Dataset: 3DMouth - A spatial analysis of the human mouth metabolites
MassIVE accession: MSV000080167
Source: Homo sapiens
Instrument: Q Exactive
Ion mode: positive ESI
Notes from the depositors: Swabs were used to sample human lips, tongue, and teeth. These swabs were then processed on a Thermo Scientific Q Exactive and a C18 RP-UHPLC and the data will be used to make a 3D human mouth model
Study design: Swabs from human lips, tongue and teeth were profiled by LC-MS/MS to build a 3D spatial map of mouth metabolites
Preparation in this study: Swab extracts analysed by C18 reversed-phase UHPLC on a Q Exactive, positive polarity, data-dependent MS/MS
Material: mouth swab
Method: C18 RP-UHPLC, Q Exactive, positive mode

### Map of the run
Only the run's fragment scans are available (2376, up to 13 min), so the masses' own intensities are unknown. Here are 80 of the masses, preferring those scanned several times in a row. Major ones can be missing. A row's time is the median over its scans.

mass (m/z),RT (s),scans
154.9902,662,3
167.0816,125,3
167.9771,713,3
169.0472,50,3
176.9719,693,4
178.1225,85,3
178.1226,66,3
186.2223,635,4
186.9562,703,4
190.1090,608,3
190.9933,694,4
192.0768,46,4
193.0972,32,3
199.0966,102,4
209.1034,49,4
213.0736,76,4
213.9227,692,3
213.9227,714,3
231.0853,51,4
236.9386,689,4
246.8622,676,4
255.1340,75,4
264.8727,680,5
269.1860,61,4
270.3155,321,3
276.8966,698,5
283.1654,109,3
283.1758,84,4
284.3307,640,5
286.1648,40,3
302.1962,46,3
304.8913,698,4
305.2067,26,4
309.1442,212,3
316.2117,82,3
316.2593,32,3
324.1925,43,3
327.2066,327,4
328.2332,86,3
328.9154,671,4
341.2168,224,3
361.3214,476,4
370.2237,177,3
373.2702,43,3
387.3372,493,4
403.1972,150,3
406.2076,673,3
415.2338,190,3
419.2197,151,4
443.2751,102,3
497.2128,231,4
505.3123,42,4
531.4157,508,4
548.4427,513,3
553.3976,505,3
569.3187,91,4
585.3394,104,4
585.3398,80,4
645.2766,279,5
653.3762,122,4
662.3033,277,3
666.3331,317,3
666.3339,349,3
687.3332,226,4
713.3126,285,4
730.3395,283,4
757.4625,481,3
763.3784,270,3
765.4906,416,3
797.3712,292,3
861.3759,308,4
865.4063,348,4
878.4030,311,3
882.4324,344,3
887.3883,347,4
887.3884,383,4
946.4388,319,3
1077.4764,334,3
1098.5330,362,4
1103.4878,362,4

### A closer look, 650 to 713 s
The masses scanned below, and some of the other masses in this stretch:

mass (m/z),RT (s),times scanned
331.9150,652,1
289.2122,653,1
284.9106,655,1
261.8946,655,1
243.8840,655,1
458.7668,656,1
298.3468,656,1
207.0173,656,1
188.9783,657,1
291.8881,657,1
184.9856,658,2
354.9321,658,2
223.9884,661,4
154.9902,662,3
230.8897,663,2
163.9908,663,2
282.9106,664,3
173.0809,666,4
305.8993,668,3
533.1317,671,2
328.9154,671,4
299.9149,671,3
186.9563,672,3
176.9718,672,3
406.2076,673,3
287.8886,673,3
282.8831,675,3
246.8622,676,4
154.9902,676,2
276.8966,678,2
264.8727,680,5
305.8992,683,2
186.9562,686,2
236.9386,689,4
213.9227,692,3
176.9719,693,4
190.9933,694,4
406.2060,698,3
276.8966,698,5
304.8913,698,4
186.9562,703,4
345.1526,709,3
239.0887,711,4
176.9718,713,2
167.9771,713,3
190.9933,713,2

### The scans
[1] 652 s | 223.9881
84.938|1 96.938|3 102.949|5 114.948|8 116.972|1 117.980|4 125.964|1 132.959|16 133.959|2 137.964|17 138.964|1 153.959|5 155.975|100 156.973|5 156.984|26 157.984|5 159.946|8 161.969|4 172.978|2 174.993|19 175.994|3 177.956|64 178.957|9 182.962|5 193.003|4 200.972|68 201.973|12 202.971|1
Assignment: Reads as inorganic or metal-containing ion. Estimated probability 0.80.

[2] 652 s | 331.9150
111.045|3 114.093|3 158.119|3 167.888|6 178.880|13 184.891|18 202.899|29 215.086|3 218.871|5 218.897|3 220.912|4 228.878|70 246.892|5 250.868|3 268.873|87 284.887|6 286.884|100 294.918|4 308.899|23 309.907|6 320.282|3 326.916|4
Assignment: Reads as inorganic or metal-containing ion. Estimated probability 0.80.

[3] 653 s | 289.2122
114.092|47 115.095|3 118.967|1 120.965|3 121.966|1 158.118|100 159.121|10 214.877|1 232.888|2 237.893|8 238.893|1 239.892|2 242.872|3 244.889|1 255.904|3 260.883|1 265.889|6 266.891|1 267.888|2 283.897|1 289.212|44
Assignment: Tentative composition C14H29N2O4+. Estimated probability 0.58.
Peak assignments: 289.212 precursor; 158.118 C8H16NO2+; 114.092 C6H12NO+

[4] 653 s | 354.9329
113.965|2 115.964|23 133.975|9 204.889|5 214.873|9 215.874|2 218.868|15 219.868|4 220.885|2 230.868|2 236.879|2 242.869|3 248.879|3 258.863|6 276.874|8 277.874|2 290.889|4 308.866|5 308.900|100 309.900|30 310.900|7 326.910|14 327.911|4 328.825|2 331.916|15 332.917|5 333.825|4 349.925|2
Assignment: Reads as inorganic or metal-containing ion. Estimated probability 0.80.

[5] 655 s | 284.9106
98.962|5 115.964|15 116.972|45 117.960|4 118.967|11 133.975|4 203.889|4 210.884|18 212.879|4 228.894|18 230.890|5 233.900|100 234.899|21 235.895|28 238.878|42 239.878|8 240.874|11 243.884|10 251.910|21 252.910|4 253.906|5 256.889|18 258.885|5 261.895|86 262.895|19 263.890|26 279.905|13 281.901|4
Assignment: Reads as inorganic or metal-containing ion. Estimated probability 0.80.

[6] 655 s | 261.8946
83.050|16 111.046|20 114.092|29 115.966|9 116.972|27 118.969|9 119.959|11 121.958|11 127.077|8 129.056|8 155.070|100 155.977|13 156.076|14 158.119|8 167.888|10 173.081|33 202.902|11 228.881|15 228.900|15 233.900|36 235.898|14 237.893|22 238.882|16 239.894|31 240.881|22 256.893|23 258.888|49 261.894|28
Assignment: Reads as inorganic or metal-containing ion. Estimated probability 0.80.

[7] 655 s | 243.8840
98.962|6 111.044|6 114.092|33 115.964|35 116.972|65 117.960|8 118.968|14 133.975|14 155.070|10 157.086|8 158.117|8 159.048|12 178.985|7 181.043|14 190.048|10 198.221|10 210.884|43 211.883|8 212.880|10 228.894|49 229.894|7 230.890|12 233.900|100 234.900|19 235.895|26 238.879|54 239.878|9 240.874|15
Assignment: Reads as inorganic or metal-containing ion. Estimated probability 0.80.

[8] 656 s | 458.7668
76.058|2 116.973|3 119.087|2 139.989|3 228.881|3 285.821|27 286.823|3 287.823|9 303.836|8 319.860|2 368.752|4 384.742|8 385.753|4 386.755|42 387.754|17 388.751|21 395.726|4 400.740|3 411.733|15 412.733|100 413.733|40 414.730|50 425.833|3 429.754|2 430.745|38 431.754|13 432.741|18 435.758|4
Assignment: Reads as inorganic or metal-containing ion. Estimated probability 0.80.

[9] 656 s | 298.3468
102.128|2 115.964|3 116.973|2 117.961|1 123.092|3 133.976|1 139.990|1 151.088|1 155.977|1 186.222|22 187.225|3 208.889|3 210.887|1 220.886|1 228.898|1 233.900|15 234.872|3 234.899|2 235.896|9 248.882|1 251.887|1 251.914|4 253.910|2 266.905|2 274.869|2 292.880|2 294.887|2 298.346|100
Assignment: Tentative composition C20H44N+.

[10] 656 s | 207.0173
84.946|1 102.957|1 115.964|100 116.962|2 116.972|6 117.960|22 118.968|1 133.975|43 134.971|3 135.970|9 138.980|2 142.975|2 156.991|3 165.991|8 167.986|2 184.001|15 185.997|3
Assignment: Reads as inorganic or metal-containing ion. Estimated probability 0.80.

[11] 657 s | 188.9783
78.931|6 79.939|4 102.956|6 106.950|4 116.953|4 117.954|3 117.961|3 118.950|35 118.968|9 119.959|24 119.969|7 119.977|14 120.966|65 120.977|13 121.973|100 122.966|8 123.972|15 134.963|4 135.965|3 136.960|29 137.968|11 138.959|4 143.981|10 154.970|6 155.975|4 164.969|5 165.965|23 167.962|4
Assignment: Reads as inorganic or metal-containing ion. Estimated probability 0.80.

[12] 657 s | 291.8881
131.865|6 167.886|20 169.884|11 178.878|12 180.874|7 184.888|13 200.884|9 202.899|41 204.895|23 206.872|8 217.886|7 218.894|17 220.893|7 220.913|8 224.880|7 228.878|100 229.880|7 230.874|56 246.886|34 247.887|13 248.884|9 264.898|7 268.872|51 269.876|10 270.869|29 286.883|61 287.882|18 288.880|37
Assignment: Reads as inorganic or metal-containing ion. Estimated probability 0.80.

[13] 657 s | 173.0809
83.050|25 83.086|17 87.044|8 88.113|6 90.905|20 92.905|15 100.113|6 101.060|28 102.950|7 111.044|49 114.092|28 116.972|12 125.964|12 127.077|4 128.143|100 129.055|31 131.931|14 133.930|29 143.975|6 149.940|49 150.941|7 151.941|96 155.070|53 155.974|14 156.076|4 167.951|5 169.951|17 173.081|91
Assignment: Ion formula C8H13O4+; adduct and structure open. A better scan would help confirm this. Much of the strong signal is not assigned to this ion.

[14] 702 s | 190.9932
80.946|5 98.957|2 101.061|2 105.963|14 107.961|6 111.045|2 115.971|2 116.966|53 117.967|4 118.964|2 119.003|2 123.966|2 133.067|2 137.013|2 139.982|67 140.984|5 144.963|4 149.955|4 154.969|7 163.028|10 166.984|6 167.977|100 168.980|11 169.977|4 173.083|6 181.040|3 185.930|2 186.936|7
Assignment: Reads as inorganic or metal-containing ion. Estimated probability 0.80.

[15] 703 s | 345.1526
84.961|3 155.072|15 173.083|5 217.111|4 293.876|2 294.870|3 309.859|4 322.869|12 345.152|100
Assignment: Tentative composition C16H25O8+. This ion alone may not settle the call.

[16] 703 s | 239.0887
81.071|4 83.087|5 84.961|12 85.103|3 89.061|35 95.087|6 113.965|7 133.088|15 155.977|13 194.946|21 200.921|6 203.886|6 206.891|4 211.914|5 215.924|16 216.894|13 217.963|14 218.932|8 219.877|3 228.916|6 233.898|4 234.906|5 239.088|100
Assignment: Tentative composition C10H16NaO5+. This ion alone may not settle the call.

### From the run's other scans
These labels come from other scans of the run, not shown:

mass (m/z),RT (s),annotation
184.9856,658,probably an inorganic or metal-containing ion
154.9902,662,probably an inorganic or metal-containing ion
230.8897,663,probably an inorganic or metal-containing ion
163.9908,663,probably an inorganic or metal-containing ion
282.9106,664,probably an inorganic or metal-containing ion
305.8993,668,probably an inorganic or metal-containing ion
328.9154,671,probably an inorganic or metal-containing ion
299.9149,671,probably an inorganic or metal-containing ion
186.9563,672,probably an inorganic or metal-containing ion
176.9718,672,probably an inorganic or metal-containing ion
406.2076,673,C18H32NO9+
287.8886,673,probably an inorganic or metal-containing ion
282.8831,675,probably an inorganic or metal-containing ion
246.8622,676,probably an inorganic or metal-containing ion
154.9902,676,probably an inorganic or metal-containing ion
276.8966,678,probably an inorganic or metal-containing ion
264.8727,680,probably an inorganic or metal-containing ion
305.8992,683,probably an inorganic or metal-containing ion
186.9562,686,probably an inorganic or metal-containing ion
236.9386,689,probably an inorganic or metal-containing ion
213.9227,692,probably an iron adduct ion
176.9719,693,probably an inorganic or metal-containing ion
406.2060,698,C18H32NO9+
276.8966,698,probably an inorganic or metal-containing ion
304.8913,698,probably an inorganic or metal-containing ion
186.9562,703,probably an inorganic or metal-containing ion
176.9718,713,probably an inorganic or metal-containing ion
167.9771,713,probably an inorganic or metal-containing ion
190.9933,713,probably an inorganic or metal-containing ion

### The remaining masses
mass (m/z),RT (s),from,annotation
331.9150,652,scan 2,probably an inorganic or metal-containing ion
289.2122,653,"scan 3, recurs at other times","tentatively C14H29N2O4+ (perhaps background, or a peak's tail)"
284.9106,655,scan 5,probably an inorganic or metal-containing ion
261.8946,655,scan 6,probably an inorganic or metal-containing ion
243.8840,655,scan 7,probably an inorganic or metal-containing ion
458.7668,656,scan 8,probably an inorganic or metal-containing ion
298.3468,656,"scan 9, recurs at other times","tentatively C20H44N+ (perhaps background, or a peak's tail)"
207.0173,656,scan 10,probably an inorganic or metal-containing ion
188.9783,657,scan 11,probably an inorganic or metal-containing ion
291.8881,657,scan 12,probably an inorganic or metal-containing ion
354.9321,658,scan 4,probably an inorganic or metal-containing ion
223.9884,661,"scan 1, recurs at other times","probably an inorganic or metal-containing ion (perhaps background, or a peak's tail)"
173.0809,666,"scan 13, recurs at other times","probably C8H13O4+ (the spectrum may be mixed) (perhaps background, or a peak's tail)"
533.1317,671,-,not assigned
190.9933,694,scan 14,probably an inorganic or metal-containing ion
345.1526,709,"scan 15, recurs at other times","tentatively C16H25O8+ (perhaps background, or a peak's tail)"
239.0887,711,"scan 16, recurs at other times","tentatively C10H16NaO5+ (perhaps background, or a peak's tail)"